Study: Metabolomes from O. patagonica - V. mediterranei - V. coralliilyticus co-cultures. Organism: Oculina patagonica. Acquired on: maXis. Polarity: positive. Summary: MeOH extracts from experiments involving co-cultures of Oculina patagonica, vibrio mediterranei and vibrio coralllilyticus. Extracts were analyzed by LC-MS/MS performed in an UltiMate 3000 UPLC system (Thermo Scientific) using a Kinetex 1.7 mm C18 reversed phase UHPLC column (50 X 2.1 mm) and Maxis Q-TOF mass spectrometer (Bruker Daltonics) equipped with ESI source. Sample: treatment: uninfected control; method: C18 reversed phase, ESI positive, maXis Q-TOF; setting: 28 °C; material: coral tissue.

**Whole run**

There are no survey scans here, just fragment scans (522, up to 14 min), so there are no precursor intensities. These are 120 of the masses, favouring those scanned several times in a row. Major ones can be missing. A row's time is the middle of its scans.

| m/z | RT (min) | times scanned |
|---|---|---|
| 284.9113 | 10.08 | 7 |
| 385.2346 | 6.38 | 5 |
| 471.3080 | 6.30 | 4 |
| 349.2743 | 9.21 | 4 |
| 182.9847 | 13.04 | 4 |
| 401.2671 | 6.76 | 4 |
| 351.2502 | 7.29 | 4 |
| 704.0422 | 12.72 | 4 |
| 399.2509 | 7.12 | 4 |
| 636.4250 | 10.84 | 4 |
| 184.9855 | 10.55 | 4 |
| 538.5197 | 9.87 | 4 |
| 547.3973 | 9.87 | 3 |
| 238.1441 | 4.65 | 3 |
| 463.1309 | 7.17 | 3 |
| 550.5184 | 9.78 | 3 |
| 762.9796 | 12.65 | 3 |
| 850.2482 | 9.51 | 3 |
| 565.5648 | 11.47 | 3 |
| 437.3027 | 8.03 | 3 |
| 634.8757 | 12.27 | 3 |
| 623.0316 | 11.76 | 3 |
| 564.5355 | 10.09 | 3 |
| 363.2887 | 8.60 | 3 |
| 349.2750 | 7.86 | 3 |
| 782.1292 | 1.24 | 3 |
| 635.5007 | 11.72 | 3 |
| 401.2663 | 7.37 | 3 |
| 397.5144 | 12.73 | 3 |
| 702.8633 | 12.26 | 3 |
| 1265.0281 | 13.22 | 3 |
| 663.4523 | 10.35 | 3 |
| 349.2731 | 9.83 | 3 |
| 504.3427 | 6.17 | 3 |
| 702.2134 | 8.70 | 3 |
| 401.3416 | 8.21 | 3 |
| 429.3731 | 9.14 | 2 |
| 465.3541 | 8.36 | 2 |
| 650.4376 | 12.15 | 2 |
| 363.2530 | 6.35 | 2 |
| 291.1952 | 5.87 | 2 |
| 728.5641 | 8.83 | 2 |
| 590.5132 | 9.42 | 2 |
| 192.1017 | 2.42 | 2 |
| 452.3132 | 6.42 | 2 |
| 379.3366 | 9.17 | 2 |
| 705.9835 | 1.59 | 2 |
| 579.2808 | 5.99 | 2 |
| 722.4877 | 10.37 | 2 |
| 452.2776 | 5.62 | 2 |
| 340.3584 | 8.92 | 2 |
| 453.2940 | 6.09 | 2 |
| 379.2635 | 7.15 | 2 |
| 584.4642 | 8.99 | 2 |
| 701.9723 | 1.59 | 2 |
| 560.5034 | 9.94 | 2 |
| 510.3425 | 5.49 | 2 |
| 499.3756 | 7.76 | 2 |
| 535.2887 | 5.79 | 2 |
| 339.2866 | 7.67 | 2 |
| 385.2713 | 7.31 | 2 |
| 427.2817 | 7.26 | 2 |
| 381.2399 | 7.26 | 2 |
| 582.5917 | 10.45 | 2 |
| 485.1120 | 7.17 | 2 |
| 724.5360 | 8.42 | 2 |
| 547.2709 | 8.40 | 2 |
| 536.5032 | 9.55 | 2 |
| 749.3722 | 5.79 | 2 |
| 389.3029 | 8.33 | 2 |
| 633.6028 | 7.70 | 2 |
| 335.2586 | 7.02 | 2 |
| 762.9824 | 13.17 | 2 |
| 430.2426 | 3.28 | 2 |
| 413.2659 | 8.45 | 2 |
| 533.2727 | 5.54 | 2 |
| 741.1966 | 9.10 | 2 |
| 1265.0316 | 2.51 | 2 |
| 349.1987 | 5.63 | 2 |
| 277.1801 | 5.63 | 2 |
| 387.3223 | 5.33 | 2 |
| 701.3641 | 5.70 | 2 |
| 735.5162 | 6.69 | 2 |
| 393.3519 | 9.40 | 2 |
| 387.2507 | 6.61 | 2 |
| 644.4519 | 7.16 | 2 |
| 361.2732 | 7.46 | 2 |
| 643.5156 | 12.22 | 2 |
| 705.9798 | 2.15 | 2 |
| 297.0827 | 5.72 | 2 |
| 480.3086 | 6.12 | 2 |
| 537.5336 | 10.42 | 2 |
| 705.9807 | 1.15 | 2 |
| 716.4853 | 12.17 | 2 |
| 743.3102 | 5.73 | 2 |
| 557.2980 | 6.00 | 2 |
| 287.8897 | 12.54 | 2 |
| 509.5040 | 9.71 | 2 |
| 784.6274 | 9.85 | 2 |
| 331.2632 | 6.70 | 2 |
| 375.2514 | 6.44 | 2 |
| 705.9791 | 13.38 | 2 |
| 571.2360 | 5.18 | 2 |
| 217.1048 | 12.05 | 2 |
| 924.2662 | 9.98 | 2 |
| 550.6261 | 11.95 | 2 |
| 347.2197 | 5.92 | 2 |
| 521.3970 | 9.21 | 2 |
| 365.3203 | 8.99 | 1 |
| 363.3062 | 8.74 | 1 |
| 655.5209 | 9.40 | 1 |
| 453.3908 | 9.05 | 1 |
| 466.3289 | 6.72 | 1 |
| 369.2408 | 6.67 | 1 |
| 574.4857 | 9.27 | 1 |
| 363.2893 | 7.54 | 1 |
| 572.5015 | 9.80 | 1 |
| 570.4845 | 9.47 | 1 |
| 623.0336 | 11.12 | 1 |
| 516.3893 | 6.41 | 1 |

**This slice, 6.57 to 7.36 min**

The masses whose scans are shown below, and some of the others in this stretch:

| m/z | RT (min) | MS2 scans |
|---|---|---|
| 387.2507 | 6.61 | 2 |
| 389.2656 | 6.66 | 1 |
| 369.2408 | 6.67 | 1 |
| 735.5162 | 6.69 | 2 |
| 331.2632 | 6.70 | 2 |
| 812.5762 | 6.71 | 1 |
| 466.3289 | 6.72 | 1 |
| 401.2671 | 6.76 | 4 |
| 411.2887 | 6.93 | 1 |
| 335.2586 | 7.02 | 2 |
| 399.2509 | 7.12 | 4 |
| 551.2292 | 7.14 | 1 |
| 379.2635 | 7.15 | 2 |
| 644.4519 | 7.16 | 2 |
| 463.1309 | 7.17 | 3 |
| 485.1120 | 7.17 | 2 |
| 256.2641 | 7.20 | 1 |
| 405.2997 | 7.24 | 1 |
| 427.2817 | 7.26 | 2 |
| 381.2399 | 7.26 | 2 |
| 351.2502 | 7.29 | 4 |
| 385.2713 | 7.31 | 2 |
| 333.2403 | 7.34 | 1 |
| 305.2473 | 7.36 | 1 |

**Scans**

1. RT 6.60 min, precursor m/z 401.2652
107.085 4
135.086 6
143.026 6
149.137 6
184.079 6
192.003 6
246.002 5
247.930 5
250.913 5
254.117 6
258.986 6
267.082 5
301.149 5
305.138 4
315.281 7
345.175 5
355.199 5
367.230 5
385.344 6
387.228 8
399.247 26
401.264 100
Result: Tentative composition C23H38NaO4+.

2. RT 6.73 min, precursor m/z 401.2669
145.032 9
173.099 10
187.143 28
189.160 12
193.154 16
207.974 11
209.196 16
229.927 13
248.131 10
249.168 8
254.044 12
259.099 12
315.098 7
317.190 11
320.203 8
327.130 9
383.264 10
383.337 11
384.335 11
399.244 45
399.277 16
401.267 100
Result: Tentative composition C23H38NaO4+. Another ion of the same compound would help confirm this. Much of the strong signal is not assigned to this ion.

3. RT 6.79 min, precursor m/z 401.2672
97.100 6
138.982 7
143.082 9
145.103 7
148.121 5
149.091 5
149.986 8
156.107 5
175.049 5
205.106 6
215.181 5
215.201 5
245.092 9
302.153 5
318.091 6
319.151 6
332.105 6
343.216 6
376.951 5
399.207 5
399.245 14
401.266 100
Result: Tentative composition C23H38NaO4+. Another ion of the same compound would help confirm this.

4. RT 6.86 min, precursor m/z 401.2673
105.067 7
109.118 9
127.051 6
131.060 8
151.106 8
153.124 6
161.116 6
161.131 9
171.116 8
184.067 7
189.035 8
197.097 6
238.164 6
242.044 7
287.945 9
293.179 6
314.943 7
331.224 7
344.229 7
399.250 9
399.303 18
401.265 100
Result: Tentative composition C23H38NaO4+. Another ion of the same compound would help confirm this.

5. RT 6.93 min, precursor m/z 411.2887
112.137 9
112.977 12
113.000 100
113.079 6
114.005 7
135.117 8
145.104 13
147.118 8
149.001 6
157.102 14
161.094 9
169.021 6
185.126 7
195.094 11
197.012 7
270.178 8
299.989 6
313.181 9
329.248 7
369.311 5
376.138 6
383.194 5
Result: Tentative composition C20H44O6P+. A better scan would help confirm this.
Chance of each structure for C20H43O6P [M+H]+:
mlpa(O-16:0), CCCCCCCCCCCCCCCCOCC(O)COP(=O)(O)OC, p=25%
bis[2-(2-ethylhexoxy)ethyl] hydrogen phosphate, CCCCC(CC)COCCOP(=O)(O)OCCOCC(CC)CCCC, p=6%
2,3-dioctoxypropyl methyl hydrogen phosphate, CCCCCCCCOCC(COP(=O)(O)OC)OCCCCCCCC, p=6%
other, p=63%
Peak assignments:
157.102 C12H13+
149.001 C4H6O4P+
135.117 C10H15+
113.000 CH6O4P+

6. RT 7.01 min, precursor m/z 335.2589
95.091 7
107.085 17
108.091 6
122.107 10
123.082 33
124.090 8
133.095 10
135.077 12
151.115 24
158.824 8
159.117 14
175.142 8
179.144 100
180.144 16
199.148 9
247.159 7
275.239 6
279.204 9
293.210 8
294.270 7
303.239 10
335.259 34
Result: Tentative composition C21H35O3+.
Peak assignments:
335.259 C21H35O3+ precursor
293.210 C18H29O3+ (C3H6 lost)
275.239 C19H31O+ (C2H4O2 lost)
179.144 C12H19O+
159.117 C12H15+
123.082 C8H11O+
107.085 C8H11+

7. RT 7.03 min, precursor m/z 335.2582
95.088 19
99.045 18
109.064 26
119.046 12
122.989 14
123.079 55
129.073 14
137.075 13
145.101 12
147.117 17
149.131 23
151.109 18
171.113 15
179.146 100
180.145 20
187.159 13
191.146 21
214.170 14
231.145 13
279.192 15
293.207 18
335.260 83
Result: Tentative composition C21H35O3+. Much of the strong signal is not assigned to this ion.

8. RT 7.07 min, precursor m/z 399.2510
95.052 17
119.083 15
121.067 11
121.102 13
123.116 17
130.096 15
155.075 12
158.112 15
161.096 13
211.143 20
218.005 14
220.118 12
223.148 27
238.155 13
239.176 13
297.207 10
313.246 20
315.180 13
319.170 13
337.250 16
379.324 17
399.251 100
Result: Tentative composition C23H36NaO4+. A better scan would help confirm this.

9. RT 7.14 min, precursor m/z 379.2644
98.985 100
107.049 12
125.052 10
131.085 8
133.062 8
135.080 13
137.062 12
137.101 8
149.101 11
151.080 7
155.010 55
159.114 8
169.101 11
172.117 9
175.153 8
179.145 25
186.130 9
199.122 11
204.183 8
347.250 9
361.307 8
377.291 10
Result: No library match. No confident formula. By mass alone: 169.101 C13H13+, 131.085 C10H11+.

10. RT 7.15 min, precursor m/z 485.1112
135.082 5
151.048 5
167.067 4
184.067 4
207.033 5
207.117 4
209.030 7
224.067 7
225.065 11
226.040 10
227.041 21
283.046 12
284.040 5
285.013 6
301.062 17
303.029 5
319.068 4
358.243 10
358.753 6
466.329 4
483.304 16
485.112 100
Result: Tentative composition C23H21F3N2NaO3S+. Another ion of the same compound would help confirm this.
Peak assignments:
485.112 C23H21F3N2NaO3S+ precursor
209.030 C8H5F3N2Na+

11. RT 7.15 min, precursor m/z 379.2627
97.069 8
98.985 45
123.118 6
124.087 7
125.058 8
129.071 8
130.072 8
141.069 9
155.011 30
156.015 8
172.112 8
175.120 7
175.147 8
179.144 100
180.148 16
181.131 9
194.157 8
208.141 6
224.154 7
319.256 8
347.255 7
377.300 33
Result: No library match. No confident formula. By mass alone: 172.112 C12H14N+, 129.071 C10H9+, 123.118 C9H15+.

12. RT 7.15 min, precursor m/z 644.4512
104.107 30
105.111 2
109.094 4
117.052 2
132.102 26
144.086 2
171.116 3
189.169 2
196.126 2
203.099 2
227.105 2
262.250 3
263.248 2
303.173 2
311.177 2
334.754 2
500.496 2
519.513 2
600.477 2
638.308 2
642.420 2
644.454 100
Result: Likely formula C38H61NO7 ([M+H]+, ion C38H62NO7+).
Chance of each structure for C38H61NO7 [M+H]+:
CCC=CCC=CCC=CCC=CCC=CCC=CCC=CCCCCCC(=O)OCC(O)COC(OCC[N+](C)(C)C)C(=O)[O-], p=20%
other, p=80%
Peak assignments:
644.454 C38H62NO7+ precursor
311.177 C24H23+
303.173 C22H23O+
227.105 C15H15O2+
171.116 C13H15+
132.102 C6H14NO2+
104.107 C5H14NO+

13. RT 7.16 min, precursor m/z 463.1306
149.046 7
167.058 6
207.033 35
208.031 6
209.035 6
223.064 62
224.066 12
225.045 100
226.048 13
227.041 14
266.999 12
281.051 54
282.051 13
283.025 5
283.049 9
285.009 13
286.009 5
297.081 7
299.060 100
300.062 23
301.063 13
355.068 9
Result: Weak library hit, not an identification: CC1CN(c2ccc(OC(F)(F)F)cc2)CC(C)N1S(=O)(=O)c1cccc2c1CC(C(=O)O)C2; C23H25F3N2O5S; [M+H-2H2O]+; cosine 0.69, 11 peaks. No confident formula.

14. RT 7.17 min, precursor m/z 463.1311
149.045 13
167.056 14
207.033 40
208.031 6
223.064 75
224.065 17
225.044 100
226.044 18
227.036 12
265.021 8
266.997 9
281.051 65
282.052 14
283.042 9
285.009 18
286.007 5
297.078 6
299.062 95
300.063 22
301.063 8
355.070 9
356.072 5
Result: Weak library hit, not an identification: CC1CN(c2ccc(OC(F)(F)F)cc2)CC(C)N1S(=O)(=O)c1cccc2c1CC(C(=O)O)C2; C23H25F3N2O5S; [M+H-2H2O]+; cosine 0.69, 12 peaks. No confident formula.

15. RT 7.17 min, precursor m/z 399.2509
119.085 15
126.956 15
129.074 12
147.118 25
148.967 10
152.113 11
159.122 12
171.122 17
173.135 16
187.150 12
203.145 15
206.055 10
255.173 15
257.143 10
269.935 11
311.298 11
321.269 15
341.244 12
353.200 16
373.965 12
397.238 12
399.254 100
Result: Tentative composition C23H36NaO4+. A better scan would help confirm this.

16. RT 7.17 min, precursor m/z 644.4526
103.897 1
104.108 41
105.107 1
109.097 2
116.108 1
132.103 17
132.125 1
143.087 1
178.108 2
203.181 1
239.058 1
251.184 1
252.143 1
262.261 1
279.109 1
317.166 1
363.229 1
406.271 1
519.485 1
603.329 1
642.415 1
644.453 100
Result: Likely CCC=CCC=CCC=CCC=CCC=CCC=CCC=CCCCCCC(=O)OCC(O)COC(OCC[N+](C)(C)C)C(=O)[O-] or a close isomer (C38H61NO7, [M+H]+).
Peak assignments:
644.453 C38H62NO7+ precursor
132.103 C6H14NO2+
104.108 C5H14NO+

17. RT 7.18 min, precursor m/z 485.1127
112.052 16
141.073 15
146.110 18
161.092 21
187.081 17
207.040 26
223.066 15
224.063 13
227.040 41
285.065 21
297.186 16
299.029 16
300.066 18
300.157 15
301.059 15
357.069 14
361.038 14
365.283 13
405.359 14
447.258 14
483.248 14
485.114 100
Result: Tentative composition C23H21F3N2NaO3S+. Another ion of the same compound would help confirm this.
Peak assignments:
485.114 C23H21F3N2NaO3S+ precursor
300.157 C19H20F2N+
161.092 C6H13N2O3+
112.052 C4H8FNNa+

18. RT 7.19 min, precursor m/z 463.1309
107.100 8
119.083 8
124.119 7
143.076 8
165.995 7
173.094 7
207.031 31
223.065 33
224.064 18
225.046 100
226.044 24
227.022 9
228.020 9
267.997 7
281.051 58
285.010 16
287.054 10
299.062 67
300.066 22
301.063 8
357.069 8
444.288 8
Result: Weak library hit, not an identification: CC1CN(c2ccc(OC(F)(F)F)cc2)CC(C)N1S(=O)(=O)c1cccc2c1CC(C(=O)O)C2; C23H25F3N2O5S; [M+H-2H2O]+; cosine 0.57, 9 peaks. No confident formula.

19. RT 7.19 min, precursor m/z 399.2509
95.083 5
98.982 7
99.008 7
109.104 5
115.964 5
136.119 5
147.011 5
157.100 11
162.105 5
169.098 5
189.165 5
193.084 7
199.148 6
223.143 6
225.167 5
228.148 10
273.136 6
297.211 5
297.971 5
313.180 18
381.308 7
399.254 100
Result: Tentative composition C23H36NaO4+. A better scan would help confirm this.

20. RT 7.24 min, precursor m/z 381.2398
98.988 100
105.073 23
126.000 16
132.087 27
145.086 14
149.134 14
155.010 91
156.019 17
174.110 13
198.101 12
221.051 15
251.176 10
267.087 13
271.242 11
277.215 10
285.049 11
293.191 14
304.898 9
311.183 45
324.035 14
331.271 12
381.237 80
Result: Tentative composition C23H34NaO3+. Another ion of the same compound would help confirm this.

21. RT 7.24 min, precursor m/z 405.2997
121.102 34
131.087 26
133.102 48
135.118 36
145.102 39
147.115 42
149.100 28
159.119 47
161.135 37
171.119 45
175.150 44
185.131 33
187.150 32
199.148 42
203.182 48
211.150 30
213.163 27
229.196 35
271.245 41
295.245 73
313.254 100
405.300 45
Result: Tentatively the lipid MG 22:5 (C25H40O4, [M+H]+). Much of the strong signal is not assigned to this ion.

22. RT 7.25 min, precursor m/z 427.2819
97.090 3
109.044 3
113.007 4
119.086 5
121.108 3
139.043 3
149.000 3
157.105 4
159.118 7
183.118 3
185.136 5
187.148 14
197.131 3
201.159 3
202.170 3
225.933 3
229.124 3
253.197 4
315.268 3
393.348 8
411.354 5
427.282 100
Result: Comes out with scan 21, and together they fit one molecule, C25H40O4, as [M+H]+ there and [M+Na]+ here. Without that clue: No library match. No confident formula. By mass alone: 119.086 C9H11+.

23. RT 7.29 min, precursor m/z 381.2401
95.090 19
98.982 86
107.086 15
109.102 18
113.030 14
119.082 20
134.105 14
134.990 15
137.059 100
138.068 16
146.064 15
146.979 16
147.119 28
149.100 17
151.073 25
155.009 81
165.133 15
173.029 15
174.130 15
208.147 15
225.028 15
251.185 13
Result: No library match. No confident formula. By mass alone: 109.102 C8H13+, 107.086 C8H11+.

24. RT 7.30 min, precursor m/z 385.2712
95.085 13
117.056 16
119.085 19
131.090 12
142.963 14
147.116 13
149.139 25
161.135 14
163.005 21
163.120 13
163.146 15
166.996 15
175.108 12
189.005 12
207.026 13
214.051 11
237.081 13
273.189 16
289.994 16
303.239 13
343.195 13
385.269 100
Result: Tentative composition C23H38NaO3+. The call may need more than this one scan. Much of the strong signal is not assigned to this ion.

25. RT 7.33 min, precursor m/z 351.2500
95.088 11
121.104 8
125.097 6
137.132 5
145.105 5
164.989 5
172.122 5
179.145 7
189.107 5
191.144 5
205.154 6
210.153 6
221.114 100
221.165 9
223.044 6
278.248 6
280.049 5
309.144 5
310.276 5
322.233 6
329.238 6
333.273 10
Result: Tentative composition C21H35O4+. The call may need more than this one scan. Much of the strong signal is not assigned to this ion.

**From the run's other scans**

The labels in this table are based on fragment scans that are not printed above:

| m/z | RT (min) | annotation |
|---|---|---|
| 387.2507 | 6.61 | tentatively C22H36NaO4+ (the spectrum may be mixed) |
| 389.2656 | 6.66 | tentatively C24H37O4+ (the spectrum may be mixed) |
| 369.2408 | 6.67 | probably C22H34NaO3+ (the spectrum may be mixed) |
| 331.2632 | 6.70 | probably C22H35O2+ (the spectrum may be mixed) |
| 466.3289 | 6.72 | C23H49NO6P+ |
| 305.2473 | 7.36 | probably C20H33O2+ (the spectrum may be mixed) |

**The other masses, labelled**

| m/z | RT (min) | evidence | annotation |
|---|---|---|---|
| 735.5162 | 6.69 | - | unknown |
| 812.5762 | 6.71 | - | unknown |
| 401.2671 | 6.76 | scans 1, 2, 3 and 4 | tentatively C23H38NaO4+ |
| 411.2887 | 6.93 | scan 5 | tentatively C20H44O6P+ |
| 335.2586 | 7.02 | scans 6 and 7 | tentatively C21H35O3+ |
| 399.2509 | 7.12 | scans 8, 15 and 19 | tentatively C23H36NaO4+ |
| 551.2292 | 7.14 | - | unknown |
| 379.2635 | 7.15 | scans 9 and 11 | unknown |
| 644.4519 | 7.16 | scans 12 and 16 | likely CCC=CCC=CCC=CCC=CCC=CCC=CCC=CCCCCCC(=O)OCC(O)COC(OCC[N+](C)(C)C)C(=O)[O-] or an isomer, C38H61NO7 [M+H]+ |
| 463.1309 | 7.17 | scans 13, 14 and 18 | unknown |
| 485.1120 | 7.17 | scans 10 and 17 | tentatively C23H21F3N2NaO3S+ |
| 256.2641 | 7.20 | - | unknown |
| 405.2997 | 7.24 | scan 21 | tentatively MG 22:5, C25H40O4 [M+H]+ (the spectrum may be mixed) |
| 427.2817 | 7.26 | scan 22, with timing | probably [M+Na]+ of the molecule that gives 405.2997 (tentatively MG 22:5) |
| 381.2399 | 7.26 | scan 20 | tentatively C23H34NaO3+ |
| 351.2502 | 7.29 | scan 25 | tentatively C21H35O4+ (the spectrum may be mixed) |
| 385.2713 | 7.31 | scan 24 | tentatively C23H38NaO3+ (the spectrum may be mixed) |
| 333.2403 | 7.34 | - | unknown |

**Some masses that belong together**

- At 7.24 min, 2 masses probably come from one molecule, tentatively MG 22:5 (C25H40O4): 405.2997 [M+H]+ and 427.2817 [M+Na]+.